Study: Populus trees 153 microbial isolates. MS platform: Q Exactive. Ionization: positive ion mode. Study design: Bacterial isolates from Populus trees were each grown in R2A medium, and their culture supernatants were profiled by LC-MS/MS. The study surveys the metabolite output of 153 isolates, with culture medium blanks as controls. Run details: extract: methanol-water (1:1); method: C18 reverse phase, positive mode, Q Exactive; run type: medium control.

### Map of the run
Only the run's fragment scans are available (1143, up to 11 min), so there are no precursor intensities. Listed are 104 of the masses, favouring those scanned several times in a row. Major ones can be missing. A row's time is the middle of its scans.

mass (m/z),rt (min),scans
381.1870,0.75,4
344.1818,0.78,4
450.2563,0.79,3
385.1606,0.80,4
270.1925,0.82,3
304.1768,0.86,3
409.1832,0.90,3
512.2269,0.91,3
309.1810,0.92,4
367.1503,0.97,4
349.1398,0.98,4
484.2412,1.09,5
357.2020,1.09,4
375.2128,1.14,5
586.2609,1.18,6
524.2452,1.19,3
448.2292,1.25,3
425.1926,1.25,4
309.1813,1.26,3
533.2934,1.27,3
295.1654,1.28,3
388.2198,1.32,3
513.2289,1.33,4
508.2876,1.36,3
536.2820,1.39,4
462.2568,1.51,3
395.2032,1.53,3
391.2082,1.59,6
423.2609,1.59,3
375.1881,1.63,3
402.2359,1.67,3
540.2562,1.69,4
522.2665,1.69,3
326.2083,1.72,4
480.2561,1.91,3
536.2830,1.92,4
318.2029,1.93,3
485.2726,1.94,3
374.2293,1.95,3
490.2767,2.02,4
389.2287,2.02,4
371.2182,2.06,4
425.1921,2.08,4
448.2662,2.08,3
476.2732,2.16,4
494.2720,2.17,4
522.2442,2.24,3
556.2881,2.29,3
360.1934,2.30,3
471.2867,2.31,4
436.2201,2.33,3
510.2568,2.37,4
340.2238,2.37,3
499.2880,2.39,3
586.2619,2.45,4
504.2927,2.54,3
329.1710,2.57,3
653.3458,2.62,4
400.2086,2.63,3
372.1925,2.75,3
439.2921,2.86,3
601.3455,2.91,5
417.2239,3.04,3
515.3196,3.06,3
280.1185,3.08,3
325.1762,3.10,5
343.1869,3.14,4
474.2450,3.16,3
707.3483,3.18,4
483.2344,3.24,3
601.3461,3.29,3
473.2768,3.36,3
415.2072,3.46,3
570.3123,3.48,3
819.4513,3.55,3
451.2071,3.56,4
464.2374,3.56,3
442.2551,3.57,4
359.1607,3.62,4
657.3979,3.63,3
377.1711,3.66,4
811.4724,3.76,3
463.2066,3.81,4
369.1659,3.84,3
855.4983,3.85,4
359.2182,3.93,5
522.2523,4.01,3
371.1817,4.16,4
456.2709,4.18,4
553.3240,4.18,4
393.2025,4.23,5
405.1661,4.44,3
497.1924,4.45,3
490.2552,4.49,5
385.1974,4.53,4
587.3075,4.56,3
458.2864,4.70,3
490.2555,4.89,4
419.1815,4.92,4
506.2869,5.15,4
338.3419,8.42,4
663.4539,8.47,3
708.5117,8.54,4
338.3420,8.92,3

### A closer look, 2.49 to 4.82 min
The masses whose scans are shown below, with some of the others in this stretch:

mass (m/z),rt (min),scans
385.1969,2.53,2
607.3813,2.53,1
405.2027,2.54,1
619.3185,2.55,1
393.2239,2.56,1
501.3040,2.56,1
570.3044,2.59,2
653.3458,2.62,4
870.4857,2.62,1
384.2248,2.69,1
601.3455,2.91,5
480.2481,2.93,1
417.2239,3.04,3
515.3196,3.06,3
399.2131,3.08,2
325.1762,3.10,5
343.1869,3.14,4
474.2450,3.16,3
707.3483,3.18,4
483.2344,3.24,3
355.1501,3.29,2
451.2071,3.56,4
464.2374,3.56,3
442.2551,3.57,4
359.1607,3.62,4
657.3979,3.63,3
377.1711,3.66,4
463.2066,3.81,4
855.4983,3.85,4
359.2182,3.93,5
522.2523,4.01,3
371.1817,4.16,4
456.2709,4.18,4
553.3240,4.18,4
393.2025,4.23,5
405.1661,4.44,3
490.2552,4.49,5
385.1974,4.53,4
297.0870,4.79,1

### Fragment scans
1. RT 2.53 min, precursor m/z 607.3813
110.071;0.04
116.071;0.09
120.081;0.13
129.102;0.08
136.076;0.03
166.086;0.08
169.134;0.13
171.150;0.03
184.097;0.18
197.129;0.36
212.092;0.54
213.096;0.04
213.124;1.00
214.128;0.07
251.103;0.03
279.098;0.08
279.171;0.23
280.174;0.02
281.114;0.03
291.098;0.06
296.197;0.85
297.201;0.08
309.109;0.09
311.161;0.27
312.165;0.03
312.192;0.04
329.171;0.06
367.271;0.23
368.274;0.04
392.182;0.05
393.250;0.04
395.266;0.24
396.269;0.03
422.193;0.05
[M+H]+ of C30H50N6O7; a weak lead is CC(C)C(NC(=O)C1CCCN1)C(=O)NC(C(=O)NC(C(=O)N1CCCC1C(=O)N1CCCC1C(=O)O)C(C)C)C(C)C or something close to it. Likely class: Polypeptides.
Assigned peaks:
- m/z 110.071 C5H8N3+
- m/z 116.071 C5H10NO2+
- m/z 166.086 C9H12NO2+
- m/z 169.134 C9H17N2O+
- m/z 184.097 C9H14NO3+
- m/z 197.129 C10H17N2O2+
- m/z 212.092 C10H14NO4+
- m/z 213.124 C10H17N2O3+
- m/z 279.098 C13H15N2O5+
- m/z 279.171 C15H23N2O3+
- m/z 291.098 C14H15N2O5+
- m/z 296.197 C15H26N3O3+
- m/z 329.171 C15H25N2O6+
- m/z 367.271 C19H35N4O3+
- m/z 392.182 C19H26N3O6+
- m/z 395.266 C20H35N4O4+
- m/z 422.193 C20H28N3O7+

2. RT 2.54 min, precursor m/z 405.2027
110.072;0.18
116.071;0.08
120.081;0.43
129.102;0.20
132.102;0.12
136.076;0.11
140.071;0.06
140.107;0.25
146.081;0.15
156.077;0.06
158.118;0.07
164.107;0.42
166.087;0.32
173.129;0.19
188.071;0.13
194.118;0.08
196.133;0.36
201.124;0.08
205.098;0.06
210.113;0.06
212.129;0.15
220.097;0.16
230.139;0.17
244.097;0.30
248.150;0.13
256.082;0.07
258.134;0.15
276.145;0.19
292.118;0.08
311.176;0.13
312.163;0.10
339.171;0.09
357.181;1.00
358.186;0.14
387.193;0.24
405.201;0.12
C21H29N2O6+; most likely C21H28N2O6 as [M+H]+. No structure assigned.
Assigned peaks:
- m/z 116.071 C5H10NO2+
- m/z 132.102 C6H14NO2+
- m/z 136.076 C8H10NO+
- m/z 140.071 C7H10NO2+
- m/z 140.107 C8H14NO+
- m/z 146.081 C6H12NO3+
- m/z 158.118 C8H16NO2+
- m/z 164.107 C10H14NO+
- m/z 166.087 C9H12NO2+
- m/z 173.129 C8H17N2O2+
- m/z 188.071 C11H10NO2+
- m/z 194.118 C11H16NO2+
- m/z 196.133 C11H18NO2+
- m/z 201.124 C9H17N2O3+
- m/z 205.098 C11H13N2O2+
- m/z 210.113 C11H16NO3+
- m/z 212.129 C11H18NO3+
- m/z 220.097 C12H14NO3+
- m/z 230.139 C11H20NO4+
- m/z 244.097 C14H14NO3+
- m/z 248.150 C11H22NO5+
- m/z 256.082 C11H14NO6+
- m/z 258.134 C12H20NO5+
- m/z 276.145 C12H22NO6+
- m/z 292.118 C15H18NO5+
- m/z 311.176 C19H23N2O2+
- m/z 339.171 C20H23N2O3+
- m/z 357.181 C20H25N2O4+
- m/z 387.193 C21H27N2O5+
- m/z 405.201 C21H29N2O6+ precursor

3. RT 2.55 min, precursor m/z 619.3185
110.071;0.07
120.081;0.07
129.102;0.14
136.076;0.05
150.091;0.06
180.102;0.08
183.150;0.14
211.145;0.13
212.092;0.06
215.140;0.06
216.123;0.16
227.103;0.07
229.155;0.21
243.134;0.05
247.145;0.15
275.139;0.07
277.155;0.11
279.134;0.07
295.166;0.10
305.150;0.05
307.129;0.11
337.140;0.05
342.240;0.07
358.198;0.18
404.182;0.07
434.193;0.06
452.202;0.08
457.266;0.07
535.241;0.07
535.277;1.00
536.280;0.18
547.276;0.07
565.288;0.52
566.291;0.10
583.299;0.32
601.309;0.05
Tentative formulas, best first: C27H47N4O12+, score 0.19. Losses from the precursor: 2 H2O to 583.299, 3 H2O to 565.288. Fragments with one fitting formula: 150.091 C9H12NO+, 110.071 C5H8N3+.

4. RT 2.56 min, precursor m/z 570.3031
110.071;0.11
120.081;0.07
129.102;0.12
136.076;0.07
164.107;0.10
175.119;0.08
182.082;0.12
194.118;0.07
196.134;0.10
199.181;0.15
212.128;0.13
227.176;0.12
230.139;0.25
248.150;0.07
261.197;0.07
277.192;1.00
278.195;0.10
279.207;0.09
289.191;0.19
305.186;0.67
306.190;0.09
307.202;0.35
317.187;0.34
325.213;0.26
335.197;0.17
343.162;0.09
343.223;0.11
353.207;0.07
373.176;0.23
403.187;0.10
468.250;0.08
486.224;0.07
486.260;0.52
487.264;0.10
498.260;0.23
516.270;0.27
Tentative formulas, best first: C27H44N3O10+, score 0.14. Losses from the precursor: 3 H2O to 516.270. Fragments with one fitting formula: 164.107 C10H14NO+, 136.076 C8H10NO+, 110.071 C5H8N3+.

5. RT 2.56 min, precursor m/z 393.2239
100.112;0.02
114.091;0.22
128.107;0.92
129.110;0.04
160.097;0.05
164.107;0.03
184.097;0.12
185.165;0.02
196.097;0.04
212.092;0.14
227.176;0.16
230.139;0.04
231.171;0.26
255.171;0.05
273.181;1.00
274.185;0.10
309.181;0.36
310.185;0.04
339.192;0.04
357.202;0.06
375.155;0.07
Tentative composition C17H33N2O8+.
Assigned peaks:
- m/z 114.091 C6H12NO+
- m/z 128.107 C7H14NO+
- m/z 160.097 C7H14NO3+
- m/z 184.097 C9H14NO3+
- m/z 212.092 C10H14NO4+
- m/z 227.176 C12H23N2O2+
- m/z 231.171 C11H23N2O3+
- m/z 255.171 C13H23N2O3+
- m/z 273.181 C13H25N2O4+
- m/z 309.181 C16H25N2O4+
- m/z 339.192 C17H27N2O5+
- m/z 357.202 C17H29N2O6+

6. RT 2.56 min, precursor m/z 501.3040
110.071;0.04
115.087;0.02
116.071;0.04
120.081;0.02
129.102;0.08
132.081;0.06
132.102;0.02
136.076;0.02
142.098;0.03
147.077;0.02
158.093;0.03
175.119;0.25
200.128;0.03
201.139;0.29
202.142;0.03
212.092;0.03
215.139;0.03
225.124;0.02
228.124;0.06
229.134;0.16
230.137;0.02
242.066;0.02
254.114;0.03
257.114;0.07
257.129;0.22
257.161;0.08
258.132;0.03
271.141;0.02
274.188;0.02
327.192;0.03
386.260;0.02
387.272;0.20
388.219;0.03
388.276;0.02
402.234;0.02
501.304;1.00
C22H41N6O7+; most likely C22H40N6O7 as [M+H]+. No structure assigned. This scan alone may not settle the call.
Assigned peaks:
- m/z 110.071 C5H8N3+
- m/z 115.087 C5H11N2O+
- m/z 116.071 C5H10NO2+
- m/z 132.081 C9H10N+
- m/z 132.102 C6H14NO2+
- m/z 136.076 C8H10NO+
- m/z 142.098 C6H12N3O+
- m/z 147.077 C5H11N2O3+
- m/z 158.093 C6H12N3O2+
- m/z 175.119 C6H15N4O2+
- m/z 200.128 C10H18NO3+
- m/z 201.139 C13H17N2+
- m/z 212.092 C10H14NO4+
- m/z 215.139 C10H19N2O3+
- m/z 225.124 C11H17N2O3+
- m/z 229.134 C14H17N2O+
- m/z 242.066 C10H12NO6+
- m/z 254.114 C11H16N3O4+
- m/z 257.114 C11H17N2O5+
- m/z 257.129 C15H17N2O2+
- m/z 257.161 C11H21N4O3+
- m/z 271.141 C11H19N4O4+
- m/z 274.188 C11H24N5O3+
- m/z 327.192 C16H27N2O5+
- m/z 386.260 C14H36N5O7+
- m/z 387.272 C17H35N6O4+
- m/z 388.219 C16H30N5O6+
- m/z 402.234 C17H32N5O6+
- m/z 501.304 C22H41N6O7+ precursor

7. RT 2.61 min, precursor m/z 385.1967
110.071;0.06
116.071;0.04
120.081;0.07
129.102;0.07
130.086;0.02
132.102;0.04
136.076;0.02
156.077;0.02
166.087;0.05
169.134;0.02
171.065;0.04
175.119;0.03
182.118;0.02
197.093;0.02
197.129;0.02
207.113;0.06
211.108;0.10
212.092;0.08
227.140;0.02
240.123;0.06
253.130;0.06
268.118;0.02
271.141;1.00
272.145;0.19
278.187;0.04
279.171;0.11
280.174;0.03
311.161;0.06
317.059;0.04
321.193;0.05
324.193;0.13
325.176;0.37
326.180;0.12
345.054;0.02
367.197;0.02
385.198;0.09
Composition C18H29N2O7+; not identified further. This scan alone may not settle the call.

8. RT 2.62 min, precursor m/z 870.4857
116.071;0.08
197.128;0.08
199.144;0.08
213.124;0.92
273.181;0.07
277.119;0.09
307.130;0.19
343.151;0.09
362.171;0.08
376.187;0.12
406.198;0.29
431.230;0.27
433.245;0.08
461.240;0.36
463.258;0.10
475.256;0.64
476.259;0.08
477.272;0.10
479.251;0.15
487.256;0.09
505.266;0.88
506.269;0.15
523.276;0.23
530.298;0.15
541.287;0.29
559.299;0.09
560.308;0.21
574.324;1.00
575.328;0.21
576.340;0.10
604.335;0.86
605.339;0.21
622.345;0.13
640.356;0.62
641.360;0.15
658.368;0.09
Fragments with one fitting formula: 116.071 C5H10NO2+.

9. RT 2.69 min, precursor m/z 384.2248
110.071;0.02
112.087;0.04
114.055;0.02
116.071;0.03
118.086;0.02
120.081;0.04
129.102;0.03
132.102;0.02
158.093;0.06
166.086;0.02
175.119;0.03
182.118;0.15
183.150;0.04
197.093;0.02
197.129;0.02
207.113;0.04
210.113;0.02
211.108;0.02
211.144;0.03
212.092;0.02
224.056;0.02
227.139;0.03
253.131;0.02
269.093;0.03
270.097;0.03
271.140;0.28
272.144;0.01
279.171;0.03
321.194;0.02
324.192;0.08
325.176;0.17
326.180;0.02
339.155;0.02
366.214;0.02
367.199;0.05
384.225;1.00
The ion is best explained as C17H30N5O5+.
Assigned peaks:
- m/z 110.071 C5H8N3+
- m/z 112.087 C5H10N3+
- m/z 114.055 C5H8NO2+
- m/z 116.071 C5H10NO2+
- m/z 118.086 C5H12NO2+
- m/z 132.102 C6H14NO2+
- m/z 158.093 C6H12N3O2+
- m/z 166.086 C9H12NO2+
- m/z 175.119 C6H15N4O2+
- m/z 182.118 C10H16NO2+
- m/z 183.150 C10H19N2O+
- m/z 197.093 C9H13N2O3+
- m/z 197.129 C10H17N2O2+
- m/z 207.113 C11H15N2O2+
- m/z 210.113 C11H16NO3+
- m/z 211.108 C10H15N2O3+
- m/z 211.144 C11H19N2O2+
- m/z 212.092 C10H14NO4+
- m/z 224.056 C10H10NO5+
- m/z 227.139 C11H19N2O3+
- m/z 253.131 C11H17N4O3+
- m/z 271.140 C11H19N4O4+
- m/z 279.171 C15H23N2O3+
- m/z 324.192 C16H26N3O4+
- m/z 325.176 C16H25N2O5+
- m/z 366.214 C17H28N5O4+
- m/z 367.199 C17H27N4O5+
- m/z 384.225 C17H30N5O5+ precursor

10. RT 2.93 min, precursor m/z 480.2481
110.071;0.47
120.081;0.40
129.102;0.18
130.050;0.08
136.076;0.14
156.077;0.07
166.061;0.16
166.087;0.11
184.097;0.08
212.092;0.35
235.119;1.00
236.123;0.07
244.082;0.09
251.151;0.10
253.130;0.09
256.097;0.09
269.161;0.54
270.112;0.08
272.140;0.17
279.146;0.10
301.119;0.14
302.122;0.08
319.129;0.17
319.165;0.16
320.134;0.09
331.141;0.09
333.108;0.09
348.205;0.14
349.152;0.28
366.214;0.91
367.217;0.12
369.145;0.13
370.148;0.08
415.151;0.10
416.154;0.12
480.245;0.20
C22H34N5O7+; most likely C22H33N5O7 as [M+H]+. No structure assigned.
Assigned peaks:
- m/z 110.071 C5H8N3+
- m/z 130.050 C5H8NO3+
- m/z 136.076 C8H10NO+
- m/z 156.077 C6H10N3O2+
- m/z 166.061 C7H8N3O2+
- m/z 166.087 C9H12NO2+
- m/z 184.097 C9H14NO3+
- m/z 212.092 C10H14NO4+
- m/z 235.119 C11H15N4O2+
- m/z 251.151 C12H19N4O2+
- m/z 253.130 C11H17N4O3+
- m/z 256.097 C15H14NO3+
- m/z 269.161 C12H21N4O3+
- m/z 270.112 C16H16NO3+
- m/z 272.140 C15H18N3O2+
- m/z 279.146 C13H19N4O3+
- m/z 301.119 C16H17N2O4+
- m/z 319.129 C16H19N2O5+
- m/z 319.165 C17H23N2O4+
- m/z 331.141 C16H19N4O4+
- m/z 333.108 C16H17N2O6+
- m/z 366.214 C17H28N5O4+
- m/z 369.145 C20H21N2O5+
- m/z 480.245 C22H34N5O7+ precursor

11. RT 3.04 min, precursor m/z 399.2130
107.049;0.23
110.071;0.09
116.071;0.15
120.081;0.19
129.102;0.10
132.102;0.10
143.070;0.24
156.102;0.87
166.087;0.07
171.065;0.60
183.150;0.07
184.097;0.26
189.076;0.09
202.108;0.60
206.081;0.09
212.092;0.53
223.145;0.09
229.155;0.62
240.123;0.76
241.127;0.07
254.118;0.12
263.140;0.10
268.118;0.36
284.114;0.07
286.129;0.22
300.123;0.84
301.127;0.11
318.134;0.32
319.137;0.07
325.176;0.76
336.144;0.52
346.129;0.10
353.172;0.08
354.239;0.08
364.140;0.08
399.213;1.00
Composition C19H31N2O7+; not identified further.
Assigned peaks:
- m/z 107.049 C7H7O+
- m/z 116.071 C5H10NO2+
- m/z 132.102 C6H14NO2+
- m/z 143.070 C7H11O3+
- m/z 156.102 C8H14NO2+
- m/z 166.087 C9H12NO2+
- m/z 171.065 C8H11O4+
- m/z 183.150 C10H19N2O+
- m/z 184.097 C9H14NO3+
- m/z 189.076 C8H13O5+
- m/z 202.108 C9H16NO4+
- m/z 206.081 C11H12NO3+
- m/z 212.092 C10H14NO4+
- m/z 223.145 C12H19N2O2+
- m/z 229.155 C11H21N2O3+
- m/z 240.123 C12H18NO4+
- m/z 254.118 C16H16NO2+
- m/z 263.140 C14H19N2O3+
- m/z 268.118 C13H18NO5+
- m/z 284.114 C13H18NO6+
- m/z 286.129 C13H20NO6+
- m/z 300.123 C17H18NO4+
- m/z 318.134 C17H20NO5+
- m/z 325.176 C16H25N2O5+
- m/z 336.144 C17H22NO6+
- m/z 353.172 C17H25N2O6+
- m/z 399.213 C19H31N2O7+ precursor

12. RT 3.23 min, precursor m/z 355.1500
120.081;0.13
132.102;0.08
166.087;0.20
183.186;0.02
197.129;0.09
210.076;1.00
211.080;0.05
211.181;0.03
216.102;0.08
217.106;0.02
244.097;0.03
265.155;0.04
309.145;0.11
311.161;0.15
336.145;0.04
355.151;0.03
Tentative composition C16H23N2O7+.
Assigned peaks:
- m/z 132.102 C6H14NO2+
- m/z 166.087 C9H12NO2+
- m/z 197.129 C10H17N2O2+
- m/z 210.076 C10H12NO4+
- m/z 216.102 C13H14NO2+
- m/z 309.145 C15H21N2O5+
- m/z 311.161 C15H23N2O5+
- m/z 355.151 C16H23N2O7+ precursor

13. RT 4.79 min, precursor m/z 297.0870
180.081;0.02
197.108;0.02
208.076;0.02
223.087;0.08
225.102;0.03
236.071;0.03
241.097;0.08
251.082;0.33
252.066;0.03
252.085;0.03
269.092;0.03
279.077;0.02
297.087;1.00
C16H13N2O4+; most likely C16H12N2O4 as [M+H]+. No structure assigned.
Assigned peaks:
- m/z 180.081 C13H10N+
- m/z 197.108 C13H13N2+
- m/z 208.076 C14H10NO+
- m/z 223.087 C14H11N2O+
- m/z 225.102 C14H13N2O+
- m/z 236.071 C15H10NO2+
- m/z 241.097 C14H13N2O2+
- m/z 251.082 C15H11N2O2+
- m/z 252.066 C15H10NO3+
- m/z 269.092 C15H13N2O3+
- m/z 279.077 C16H11N2O3+
- m/z 297.087 C16H13N2O4+ precursor

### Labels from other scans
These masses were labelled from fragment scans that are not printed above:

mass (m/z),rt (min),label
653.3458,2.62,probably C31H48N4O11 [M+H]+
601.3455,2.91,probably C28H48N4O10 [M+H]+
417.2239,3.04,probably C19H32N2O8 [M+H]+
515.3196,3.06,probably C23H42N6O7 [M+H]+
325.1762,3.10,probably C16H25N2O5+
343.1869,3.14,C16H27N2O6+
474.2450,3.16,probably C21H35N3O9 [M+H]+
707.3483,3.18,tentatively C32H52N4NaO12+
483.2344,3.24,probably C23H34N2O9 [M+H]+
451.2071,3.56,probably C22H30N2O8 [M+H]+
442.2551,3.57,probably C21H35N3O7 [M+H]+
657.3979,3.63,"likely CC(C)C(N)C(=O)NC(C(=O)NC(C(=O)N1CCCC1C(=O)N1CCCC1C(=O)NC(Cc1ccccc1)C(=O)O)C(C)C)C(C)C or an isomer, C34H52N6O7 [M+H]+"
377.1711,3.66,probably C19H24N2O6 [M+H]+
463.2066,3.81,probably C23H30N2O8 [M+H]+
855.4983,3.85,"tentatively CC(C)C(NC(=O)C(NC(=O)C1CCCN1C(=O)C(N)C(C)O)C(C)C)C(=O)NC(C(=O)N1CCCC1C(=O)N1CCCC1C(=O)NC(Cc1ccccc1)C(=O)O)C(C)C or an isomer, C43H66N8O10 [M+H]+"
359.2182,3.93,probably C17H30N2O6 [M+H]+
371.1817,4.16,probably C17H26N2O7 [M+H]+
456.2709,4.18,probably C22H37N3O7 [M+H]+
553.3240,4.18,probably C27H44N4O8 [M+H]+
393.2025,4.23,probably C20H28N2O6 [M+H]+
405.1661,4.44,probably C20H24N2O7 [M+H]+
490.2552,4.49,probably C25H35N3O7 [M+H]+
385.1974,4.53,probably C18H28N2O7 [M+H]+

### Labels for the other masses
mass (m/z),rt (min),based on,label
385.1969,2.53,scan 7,probably C18H29N2O7+
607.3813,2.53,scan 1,"tentatively CC(C)C(NC(=O)C1CCCN1)C(=O)NC(C(=O)NC(C(=O)N1CCCC1C(=O)N1CCCC1C(=O)O)C(C)C)C(C)C or an isomer, C30H50N6O7 [M+H]+"
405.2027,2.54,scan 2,probably C21H28N2O6 [M+H]+
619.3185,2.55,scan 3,not assigned
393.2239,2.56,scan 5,tentatively C17H33N2O8+
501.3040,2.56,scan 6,probably C22H40N6O7 [M+H]+
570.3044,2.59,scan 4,not assigned
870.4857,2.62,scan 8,not assigned
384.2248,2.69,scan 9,C17H30N5O5+
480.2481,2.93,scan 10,probably C22H33N5O7 [M+H]+
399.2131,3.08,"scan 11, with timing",probably [M+H-H2O]+ of the molecule that gives 417.2239 (C19H32N2O8)
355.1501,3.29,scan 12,tentatively C16H23N2O7+
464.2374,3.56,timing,probably [M+Na]+ of the molecule that gives 442.2551 (C21H35N3O7)
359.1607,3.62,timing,probably [M+H-H2O]+ of the molecule that gives 377.1711 (C19H24N2O6)
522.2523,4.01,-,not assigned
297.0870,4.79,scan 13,probably C16H12N2O4 [M+H]+

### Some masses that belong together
- At 3.04 min, 2 masses probably come from one molecule, C19H32N2O8: 417.2239 [M+H]+ and 399.2131 [M+H-H2O]+.
- At 3.57 min, 2 masses probably come from one molecule, C21H35N3O7: 442.2551 [M+H]+ and 464.2374 [M+Na]+.
- At 3.66 min, 2 masses probably come from one molecule, C19H24N2O6: 377.1711 [M+H]+ and 359.1607 [M+H-H2O]+.